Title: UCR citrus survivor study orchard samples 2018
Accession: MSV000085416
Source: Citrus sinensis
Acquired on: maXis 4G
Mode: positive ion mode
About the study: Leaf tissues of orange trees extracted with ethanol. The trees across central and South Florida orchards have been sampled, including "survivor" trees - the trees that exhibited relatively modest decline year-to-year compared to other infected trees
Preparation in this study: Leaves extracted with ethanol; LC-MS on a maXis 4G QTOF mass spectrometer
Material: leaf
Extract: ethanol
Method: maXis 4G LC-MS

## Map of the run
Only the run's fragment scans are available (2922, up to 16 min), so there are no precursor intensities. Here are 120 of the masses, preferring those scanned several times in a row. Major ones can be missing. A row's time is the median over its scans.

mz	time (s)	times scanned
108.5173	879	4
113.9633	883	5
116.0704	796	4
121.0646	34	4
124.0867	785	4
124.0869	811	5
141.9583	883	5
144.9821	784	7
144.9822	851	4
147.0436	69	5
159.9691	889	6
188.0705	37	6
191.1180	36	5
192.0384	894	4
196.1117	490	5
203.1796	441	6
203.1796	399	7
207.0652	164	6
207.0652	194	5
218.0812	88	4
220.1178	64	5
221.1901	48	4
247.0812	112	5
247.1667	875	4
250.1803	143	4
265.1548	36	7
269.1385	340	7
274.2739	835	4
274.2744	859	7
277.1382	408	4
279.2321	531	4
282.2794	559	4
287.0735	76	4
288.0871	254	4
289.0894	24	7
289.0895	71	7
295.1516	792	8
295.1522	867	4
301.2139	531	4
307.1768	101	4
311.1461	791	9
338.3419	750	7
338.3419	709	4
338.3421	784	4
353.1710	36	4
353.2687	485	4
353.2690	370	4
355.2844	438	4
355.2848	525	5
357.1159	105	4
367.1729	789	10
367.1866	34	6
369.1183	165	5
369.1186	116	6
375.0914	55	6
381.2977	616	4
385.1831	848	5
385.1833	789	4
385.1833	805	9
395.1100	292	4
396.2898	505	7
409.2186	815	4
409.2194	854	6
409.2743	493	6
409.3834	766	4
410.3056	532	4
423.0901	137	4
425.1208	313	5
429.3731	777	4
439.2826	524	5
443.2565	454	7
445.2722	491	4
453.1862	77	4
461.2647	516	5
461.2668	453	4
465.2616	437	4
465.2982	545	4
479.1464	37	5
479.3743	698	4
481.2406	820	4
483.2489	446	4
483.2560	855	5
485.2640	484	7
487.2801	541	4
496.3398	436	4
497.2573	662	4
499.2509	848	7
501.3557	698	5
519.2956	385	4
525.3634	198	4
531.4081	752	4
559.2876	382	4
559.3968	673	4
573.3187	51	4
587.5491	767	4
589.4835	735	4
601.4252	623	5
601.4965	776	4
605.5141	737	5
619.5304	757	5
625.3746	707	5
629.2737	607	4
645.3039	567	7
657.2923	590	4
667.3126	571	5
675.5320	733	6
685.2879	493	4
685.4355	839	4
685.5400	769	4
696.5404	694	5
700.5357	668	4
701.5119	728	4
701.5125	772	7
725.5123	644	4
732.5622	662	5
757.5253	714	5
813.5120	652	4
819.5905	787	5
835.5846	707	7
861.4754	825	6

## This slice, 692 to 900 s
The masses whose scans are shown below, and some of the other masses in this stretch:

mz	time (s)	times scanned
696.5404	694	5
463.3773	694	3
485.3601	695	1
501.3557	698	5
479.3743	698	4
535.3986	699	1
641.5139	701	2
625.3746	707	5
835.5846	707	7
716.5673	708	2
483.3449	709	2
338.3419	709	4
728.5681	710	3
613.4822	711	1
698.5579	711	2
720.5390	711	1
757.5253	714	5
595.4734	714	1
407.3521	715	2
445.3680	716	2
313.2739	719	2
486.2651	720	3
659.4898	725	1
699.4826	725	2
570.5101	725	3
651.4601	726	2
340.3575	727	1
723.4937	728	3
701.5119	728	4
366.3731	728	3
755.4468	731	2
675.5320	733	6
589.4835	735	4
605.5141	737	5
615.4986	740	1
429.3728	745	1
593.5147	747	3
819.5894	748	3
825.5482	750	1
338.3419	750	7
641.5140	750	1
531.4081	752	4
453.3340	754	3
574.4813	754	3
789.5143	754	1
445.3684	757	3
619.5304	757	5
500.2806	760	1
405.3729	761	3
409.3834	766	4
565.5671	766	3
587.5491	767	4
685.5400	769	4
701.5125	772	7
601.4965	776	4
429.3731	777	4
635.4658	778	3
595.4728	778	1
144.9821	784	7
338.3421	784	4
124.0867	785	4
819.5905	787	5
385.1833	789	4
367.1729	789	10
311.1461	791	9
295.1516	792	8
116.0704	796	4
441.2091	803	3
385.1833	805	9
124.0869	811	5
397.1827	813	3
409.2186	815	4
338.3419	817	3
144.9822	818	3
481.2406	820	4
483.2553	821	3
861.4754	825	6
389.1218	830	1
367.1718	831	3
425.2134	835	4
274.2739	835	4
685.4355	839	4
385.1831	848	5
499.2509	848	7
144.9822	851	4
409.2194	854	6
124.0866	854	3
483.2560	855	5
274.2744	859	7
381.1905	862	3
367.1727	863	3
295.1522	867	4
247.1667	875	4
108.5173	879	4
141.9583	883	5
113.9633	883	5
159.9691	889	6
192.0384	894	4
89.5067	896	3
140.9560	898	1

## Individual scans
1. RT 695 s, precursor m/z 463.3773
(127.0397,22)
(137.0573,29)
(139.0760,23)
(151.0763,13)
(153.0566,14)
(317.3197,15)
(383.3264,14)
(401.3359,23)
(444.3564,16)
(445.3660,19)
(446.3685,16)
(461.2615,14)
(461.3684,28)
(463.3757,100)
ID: Tentative composition C29H51O4+.

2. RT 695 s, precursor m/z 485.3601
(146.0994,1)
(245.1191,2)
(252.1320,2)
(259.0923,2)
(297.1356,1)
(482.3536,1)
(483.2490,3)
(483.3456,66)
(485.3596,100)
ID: The ion is C29H50NaO4+. Another ion of the same compound would help confirm this.

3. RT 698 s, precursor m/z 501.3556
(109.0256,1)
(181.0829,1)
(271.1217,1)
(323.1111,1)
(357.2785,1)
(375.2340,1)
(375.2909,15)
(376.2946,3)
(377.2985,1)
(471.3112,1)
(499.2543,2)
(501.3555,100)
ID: Tentative composition C29H50NaO5+. Another ion of the same compound would help confirm this.

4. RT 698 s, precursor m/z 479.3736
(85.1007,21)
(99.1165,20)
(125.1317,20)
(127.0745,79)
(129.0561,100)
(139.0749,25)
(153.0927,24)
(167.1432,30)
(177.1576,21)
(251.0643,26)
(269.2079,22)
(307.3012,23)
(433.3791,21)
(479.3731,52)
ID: Tentative composition C29H51O5+. A better scan would help confirm this.

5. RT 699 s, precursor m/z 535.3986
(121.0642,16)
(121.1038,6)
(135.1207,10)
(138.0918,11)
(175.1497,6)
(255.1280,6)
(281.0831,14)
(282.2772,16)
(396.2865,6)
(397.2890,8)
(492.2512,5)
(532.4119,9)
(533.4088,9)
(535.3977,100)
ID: Small ions: 138.0918 C8H12NO+.

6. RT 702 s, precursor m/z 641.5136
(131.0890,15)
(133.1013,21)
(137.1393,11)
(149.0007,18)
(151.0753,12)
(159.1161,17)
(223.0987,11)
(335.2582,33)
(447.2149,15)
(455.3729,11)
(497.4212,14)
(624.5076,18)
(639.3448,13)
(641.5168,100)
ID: Tentative composition C41H69O5+.

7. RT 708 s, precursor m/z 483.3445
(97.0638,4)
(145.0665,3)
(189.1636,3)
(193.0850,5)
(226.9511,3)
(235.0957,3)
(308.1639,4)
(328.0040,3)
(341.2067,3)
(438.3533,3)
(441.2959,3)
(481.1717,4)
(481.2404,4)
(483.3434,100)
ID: Tentative composition C29H48NaO4+. Another ion of the same compound would help confirm this.

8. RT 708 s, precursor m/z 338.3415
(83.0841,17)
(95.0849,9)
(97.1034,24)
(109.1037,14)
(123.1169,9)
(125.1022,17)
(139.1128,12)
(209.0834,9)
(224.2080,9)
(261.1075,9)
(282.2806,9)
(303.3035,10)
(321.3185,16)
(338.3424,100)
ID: Tentative composition C22H44NO+.

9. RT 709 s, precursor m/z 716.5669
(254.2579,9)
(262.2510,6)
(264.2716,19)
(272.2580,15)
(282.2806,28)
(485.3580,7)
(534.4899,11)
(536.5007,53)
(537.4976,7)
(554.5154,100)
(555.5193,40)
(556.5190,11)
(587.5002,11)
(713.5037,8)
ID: Probably HexCer 34:1;O3, C40H77NO9, as [M+H]+.
Peak formulas, by exact mass: 554.5154: C34H68NO4+ | 534.4899: C34H64NO3+ | 272.2580: C16H34NO2+

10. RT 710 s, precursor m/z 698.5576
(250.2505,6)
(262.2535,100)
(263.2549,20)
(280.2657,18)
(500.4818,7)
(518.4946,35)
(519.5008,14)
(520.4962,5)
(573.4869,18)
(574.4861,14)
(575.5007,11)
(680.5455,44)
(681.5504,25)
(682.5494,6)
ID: Appears at about the same time as scan 9, and together they fit one molecule, C40H77NO9, as [M+H]+ there and [M+H-H2O]+ here. The ion is then C40H76NO8+.
Peak formulas, by exact mass: 680.5455: C40H74NO7+ (H2O lost) | 575.5007: C37H67O4+ | 573.4869: C37H65O4+ | 518.4946: C34H64NO2+ | 500.4818: C34H62NO+ | 262.2535: C18H32N+

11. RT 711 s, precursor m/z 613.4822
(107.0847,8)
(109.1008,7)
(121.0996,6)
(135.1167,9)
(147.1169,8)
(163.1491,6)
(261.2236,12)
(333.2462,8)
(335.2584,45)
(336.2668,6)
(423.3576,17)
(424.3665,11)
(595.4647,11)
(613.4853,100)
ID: Ion C39H65O5+, likely [M+H]+ of C39H64O5; structure open. Class: Glycerolipids. A better scan would help confirm this.
Peak formulas, by exact mass: 613.4853: C39H65O5+ precursor | 336.2668: C21H36O3+• | 335.2584: C21H35O3+ | 147.1169: C11H15+ | 135.1167: C10H15+ | 109.1008: C8H13+ | 107.0847: C8H11+

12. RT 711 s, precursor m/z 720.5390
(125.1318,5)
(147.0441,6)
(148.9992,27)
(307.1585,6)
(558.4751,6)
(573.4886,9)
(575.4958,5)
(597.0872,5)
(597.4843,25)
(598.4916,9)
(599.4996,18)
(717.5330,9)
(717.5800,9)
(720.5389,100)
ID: Probably HexCer 34:2;O2, C40H75NO8, as [M+Na]+. Another ion of the same compound would help confirm this.
Peak formulas, by exact mass: 720.5389: C40H75NNaO8+ precursor | 599.4996: C37H68NaO4+ | 598.4916: C37H67NaO4+• | 597.4843: C37H66NaO4+ | 573.4886: C37H65O4+ | 147.0441: C9H7O2+ | 125.1318: C9H17+

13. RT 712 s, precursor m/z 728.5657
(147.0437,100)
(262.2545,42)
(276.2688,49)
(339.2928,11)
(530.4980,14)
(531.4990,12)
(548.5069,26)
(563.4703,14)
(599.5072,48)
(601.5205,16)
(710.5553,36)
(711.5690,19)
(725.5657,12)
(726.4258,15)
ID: Tentative composition C41H78NO9+.
Peak formulas, by exact mass: 710.5553: C41H76NO8+ (H2O lost) | 601.5205: C39H69O4+ | 563.4703: C38H61NO2+• | 531.4990: C32H67O5+ | 339.2928: C24H37N+• | 276.2688: C19H34N+ | 147.0437: C9H7O2+

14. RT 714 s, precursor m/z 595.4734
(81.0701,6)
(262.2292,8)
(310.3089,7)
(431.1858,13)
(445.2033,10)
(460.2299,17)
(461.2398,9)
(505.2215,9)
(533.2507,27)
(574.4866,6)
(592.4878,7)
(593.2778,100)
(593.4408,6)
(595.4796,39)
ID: Tentative composition C39H63O4+. A better scan would help confirm this. Some main peaks are unassigned, so the spectrum may be mixed.

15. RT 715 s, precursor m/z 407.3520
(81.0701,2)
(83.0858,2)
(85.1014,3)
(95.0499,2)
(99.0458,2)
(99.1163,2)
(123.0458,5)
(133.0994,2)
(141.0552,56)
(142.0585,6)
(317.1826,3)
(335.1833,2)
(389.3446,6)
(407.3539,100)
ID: The ion is C26H47O3+.
Peak formulas, by exact mass: 407.3539: C26H47O3+ precursor | 141.0552: C7H9O3+ | 85.1014: C6H13+ | 81.0701: C6H9+

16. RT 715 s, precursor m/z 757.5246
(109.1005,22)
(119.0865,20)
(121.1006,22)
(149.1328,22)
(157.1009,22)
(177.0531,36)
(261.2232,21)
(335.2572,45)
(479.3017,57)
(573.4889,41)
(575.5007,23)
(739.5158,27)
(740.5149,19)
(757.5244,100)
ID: Tentative composition C45H73O9+.
Peak formulas, by exact mass: 757.5244: C45H73O9+ precursor | 739.5158: C45H71O8+ (H2O lost) | 575.5007: C37H67O4+ | 573.4889: C37H65O4+ | 479.3017: C27H43O7+ | 335.2572: C21H35O3+ | 157.1009: C12H13+ | 149.1328: C11H17+ | 121.1006: C9H13+ | 109.1005: C8H13+

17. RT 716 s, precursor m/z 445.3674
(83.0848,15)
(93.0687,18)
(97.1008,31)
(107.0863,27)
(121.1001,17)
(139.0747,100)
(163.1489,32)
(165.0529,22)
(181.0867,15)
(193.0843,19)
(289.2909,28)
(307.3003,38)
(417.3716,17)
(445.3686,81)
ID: The ion is C29H49O3+.
Peak formulas, by exact mass: 445.3686: C29H49O3+ precursor | 417.3716: C28H49O2+ (CO lost) | 307.3003: C21H39O+ | 181.0867: C10H13O3+ | 163.1489: C12H19+ | 139.0747: C8H11O2+ | 121.1001: C9H13+ | 107.0863: C8H11+ | 97.1008: C7H13+ | 83.0848: C6H11+

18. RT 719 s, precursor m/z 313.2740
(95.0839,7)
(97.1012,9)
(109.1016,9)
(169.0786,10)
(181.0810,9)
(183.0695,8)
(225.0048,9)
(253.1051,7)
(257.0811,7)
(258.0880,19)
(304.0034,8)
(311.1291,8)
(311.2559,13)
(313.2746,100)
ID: Tentative composition C19H37O3+.

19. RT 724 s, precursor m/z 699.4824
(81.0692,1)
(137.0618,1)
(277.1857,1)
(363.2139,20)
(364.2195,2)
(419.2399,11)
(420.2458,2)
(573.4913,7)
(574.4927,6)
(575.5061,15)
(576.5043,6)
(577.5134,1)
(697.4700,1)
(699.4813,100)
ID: Tentative composition C40H68NaO8+. A better scan would help confirm this.

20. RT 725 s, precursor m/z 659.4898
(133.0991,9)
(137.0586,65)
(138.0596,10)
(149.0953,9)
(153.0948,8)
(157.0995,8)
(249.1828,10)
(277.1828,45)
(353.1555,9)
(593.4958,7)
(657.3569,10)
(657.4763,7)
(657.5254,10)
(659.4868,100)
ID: Tentative composition C40H67O7+. A better scan would help confirm this.

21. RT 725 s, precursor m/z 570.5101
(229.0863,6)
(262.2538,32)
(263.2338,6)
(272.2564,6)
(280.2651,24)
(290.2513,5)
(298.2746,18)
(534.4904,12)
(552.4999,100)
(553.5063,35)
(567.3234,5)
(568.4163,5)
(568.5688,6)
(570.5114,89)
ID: Ion C34H68NO5+, likely [M+H]+ of C34H67NO5; structure open.
Peak formulas, by exact mass: 570.5114: C34H68NO5+ precursor | 552.4999: C34H66NO4+ (H2O lost) | 298.2746: C18H36NO2+ | 262.2538: C18H32N+

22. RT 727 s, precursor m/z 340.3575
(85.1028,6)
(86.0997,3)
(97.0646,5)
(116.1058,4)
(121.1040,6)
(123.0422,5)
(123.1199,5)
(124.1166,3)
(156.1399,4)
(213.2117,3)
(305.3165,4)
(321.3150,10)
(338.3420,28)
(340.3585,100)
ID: Tentative composition C22H46NO+.

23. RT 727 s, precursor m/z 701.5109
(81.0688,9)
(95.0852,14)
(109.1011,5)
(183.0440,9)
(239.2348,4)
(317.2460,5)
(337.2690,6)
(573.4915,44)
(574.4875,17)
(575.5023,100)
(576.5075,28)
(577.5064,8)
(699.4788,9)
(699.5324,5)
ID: Likely 1-palmitoyl-2-linoleoyl-glycero-3-phosphoethanol, CCCCCC=CCC=CCCCCCCCC(=O)OC(COC(=O)CCCCCCCCCCCCCCC)COP(=O)(O)OCC or a close isomer (C39H73O8P, [M+H]+). A better scan would help confirm this.
Structure candidates for C39H73O8P [M+H]+, most likely first: 0.17 1-palmitoyl-2-linoleoyl-glycero-3-phosphoethanol, CCCCCC=CCC=CCCCCCCCC(=O)OC(COC(=O)CCCCCCCCCCCCCCC)COP(=O)(O)OCC | 0.03 CCCCCCCC=CCCCCCCCC(=O)OCC(COP(=O)(O)OCC)OC(=O)CCCCCCCC=CCCCCCCC | 0.03 CCCCCC=CCC=CCCCCCCCC(=O)OCC(COP(=O)(O)OCC)OC(=O)CCCCCCCCCCCCCCC | 0.03 CCCCC=CCC=CCCCCCCCC(=O)OC(COC(=O)CCCCCCCCCCCCCCCC)COP(=O)(O)OCC | 0.74 none of these
Peak formulas, by exact mass: 575.5023: C37H67O4+ | 317.2460: C21H33O2+ | 183.0440: C12H7O2+ | 109.1011: C8H13+ | 95.0852: C7H11+

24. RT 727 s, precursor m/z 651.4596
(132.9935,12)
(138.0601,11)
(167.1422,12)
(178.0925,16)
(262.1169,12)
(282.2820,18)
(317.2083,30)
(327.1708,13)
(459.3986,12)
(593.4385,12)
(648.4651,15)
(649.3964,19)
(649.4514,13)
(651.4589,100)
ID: Tentative composition C39H64NaO6+. Another ion of the same compound would help confirm this.

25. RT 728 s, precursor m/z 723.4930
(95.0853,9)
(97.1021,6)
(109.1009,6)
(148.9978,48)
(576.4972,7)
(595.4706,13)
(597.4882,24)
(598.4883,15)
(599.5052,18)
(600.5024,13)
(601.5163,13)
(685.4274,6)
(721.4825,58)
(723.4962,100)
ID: Comes out with scan 23, and the two masses fit one molecule, C39H73O8P, as [M+H]+ there and [M+Na]+ here. From this scan alone: Tentative composition C41H72O8P+. A better scan would help confirm this.

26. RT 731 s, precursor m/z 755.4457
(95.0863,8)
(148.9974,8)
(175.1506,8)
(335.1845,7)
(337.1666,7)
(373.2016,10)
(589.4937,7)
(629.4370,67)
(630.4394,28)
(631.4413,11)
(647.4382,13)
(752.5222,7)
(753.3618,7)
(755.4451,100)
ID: Not annotated.

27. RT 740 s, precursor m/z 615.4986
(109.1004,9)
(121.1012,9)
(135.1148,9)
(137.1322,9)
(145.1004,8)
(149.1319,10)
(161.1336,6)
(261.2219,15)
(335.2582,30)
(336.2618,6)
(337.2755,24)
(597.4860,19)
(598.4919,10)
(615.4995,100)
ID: Tentative composition C39H67O5+.
Peak formulas, by exact mass: 615.4995: C39H67O5+ precursor | 597.4860: C39H65O4+ (H2O lost) | 335.2582: C21H35O3+ | 261.2219: C18H29O+ | 149.1319: C11H17+ | 145.1004: C11H13+ | 137.1322: C10H17+ | 121.1012: C9H13+ | 109.1004: C8H13+

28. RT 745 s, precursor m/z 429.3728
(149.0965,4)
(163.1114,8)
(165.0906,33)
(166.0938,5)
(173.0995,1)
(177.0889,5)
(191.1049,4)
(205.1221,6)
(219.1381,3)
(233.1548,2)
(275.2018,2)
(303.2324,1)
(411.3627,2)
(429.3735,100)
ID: The ion is C29H49O2+.
Structure candidates for C29H48O2 [M+H]+, most likely first: 0.26 Cc1c(C)c2c(c(C)c1O)CCC(C)(C=CCC(C)CCCC(C)CCCC(C)C)O2 | 0.74 none of these
Peak formulas, by exact mass: 429.3735: C29H49O2+ precursor | 411.3627: C29H47O+ (H2O lost) | 303.2324: C20H31O2+ | 219.1381: C14H19O2+ | 205.1221: C13H17O2+ | 165.0906: C10H13O2+ | 163.1114: C11H15O+ | 149.0965: C10H13O+

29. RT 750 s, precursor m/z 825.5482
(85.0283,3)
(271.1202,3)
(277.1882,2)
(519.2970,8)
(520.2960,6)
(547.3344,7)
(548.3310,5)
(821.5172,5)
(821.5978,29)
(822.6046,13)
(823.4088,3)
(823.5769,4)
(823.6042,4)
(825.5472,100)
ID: Small ions: 85.0283 C4H5O2+.

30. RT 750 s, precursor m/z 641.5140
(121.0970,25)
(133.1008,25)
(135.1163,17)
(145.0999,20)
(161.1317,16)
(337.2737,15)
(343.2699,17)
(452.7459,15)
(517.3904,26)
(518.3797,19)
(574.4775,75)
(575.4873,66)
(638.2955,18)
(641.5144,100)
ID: Tentative composition C41H69O5+.

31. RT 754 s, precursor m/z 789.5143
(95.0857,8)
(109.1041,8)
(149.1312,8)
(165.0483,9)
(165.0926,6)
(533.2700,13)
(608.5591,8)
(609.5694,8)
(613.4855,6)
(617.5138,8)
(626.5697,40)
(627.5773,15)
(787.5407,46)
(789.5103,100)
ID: Tentative composition C45H73O11+.

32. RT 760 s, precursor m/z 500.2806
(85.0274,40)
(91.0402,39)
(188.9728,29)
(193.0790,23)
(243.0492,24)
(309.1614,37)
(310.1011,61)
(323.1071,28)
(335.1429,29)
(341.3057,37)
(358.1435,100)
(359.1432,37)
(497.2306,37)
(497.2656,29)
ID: No annotation.

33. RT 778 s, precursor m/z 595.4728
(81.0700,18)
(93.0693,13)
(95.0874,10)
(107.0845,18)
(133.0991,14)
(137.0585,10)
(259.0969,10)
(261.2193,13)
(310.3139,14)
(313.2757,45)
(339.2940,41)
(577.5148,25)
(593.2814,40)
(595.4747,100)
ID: Tentative composition C39H63O4+.

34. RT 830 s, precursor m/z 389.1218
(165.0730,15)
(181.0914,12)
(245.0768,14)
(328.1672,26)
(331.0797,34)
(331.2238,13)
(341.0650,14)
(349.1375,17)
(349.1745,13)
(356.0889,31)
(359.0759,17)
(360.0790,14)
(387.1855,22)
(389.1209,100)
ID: Tentative composition C20H21O8+. A better scan would help confirm this.

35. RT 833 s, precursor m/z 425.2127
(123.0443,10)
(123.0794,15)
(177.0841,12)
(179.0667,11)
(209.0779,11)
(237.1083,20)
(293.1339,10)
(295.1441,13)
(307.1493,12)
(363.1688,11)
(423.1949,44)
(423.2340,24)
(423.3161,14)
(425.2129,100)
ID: Small ions: 123.0443 C7H7O2+.

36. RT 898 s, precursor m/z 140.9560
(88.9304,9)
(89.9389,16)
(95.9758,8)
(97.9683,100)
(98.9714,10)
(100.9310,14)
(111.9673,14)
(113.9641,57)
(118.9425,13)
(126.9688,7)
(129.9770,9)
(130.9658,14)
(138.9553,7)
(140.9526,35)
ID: Likely inorganic or metal-containing ion.

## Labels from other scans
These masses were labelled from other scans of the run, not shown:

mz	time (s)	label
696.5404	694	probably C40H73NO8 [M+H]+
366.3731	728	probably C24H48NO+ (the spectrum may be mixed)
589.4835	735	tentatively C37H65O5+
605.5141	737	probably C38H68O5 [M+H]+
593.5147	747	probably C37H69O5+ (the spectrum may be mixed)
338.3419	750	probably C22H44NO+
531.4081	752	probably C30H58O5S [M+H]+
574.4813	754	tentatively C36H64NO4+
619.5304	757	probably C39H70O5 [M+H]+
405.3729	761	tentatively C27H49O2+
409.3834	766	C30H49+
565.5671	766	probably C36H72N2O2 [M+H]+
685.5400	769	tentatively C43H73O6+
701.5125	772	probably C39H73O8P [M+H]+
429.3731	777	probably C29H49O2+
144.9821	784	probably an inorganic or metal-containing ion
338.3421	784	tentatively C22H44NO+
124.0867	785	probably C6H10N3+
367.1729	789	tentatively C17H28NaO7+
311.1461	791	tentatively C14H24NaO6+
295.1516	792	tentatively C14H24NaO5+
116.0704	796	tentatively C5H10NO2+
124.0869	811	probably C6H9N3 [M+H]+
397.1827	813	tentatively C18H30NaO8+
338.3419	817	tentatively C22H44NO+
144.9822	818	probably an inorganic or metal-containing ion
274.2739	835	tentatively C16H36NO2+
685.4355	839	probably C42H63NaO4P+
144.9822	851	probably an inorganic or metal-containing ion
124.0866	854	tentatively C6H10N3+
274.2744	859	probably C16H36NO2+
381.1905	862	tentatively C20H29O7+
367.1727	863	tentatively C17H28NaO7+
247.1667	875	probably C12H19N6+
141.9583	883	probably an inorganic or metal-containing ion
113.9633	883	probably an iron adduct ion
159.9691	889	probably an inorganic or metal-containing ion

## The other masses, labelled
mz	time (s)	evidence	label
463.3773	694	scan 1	tentatively C29H51O4+
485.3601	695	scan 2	probably C29H50NaO4+
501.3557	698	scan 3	tentatively C29H50NaO5+
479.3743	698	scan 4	tentatively C29H51O5+
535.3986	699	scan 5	unknown
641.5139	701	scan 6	tentatively C41H69O5+
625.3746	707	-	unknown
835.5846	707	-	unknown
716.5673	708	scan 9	likely HexCer 34:1;O3, C40H77NO9 [M+H]+
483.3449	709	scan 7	tentatively C29H48NaO4+
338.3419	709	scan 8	tentatively C22H44NO+
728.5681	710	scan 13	tentatively C41H78NO9+
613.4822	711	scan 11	probably C39H64O5 [M+H]+
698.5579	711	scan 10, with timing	probably [M+H-H2O]+ of the molecule that gives 716.5673 (likely HexCer 34:1;O3)
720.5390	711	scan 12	likely HexCer 34:2;O2, C40H75NO8 [M+Na]+
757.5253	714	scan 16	tentatively C45H73O9+
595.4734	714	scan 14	tentatively C39H63O4+ (the spectrum may be mixed)
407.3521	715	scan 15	C26H47O3+
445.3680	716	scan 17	C29H49O3+
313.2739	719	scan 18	tentatively C19H37O3+
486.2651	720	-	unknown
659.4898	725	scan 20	tentatively C40H67O7+
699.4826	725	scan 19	tentatively C40H68NaO8+
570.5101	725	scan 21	probably C34H67NO5 [M+H]+
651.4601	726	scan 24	tentatively C39H64NaO6+
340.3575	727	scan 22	tentatively C22H46NO+
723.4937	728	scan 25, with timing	tentatively C41H72O8P+, though it may just be [M+Na]+ of the molecule that gives 701.5119 (C39H73O8P)
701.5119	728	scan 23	likely 1-palmitoyl-2-linoleoyl-glycero-3-phosphoethanol or an isomer, C39H73O8P [M+H]+
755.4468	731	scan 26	unknown
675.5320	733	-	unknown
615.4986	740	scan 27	tentatively C39H67O5+
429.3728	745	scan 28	C29H49O2+
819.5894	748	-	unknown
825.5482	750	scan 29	unknown
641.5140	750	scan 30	tentatively C41H69O5+
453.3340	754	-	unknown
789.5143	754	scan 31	tentatively C45H73O11+
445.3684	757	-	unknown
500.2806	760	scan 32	unknown
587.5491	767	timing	probably [M+Na]+ of the molecule that gives 565.5671 (C36H72N2O2)
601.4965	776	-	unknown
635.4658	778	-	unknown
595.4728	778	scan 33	tentatively C39H63O4+
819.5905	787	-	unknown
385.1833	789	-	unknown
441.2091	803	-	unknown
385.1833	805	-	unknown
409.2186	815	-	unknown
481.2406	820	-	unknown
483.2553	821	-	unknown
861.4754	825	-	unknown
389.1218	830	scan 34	tentatively C20H21O8+
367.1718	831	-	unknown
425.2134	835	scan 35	unknown
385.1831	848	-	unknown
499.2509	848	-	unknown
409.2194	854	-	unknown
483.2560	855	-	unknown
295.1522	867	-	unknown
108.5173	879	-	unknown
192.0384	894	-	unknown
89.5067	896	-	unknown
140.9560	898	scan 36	probably an inorganic or metal-containing ion

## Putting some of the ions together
- At 708 s, 2 masses probably come from one molecule, likely HexCer 34:1;O3 (C40H77NO9): 716.5673 [M+H]+ and 698.5579 [M+H-H2O]+.
- At 766 s, 2 masses probably come from one molecule, C36H72N2O2: 565.5671 [M+H]+ and 587.5491 [M+Na]+.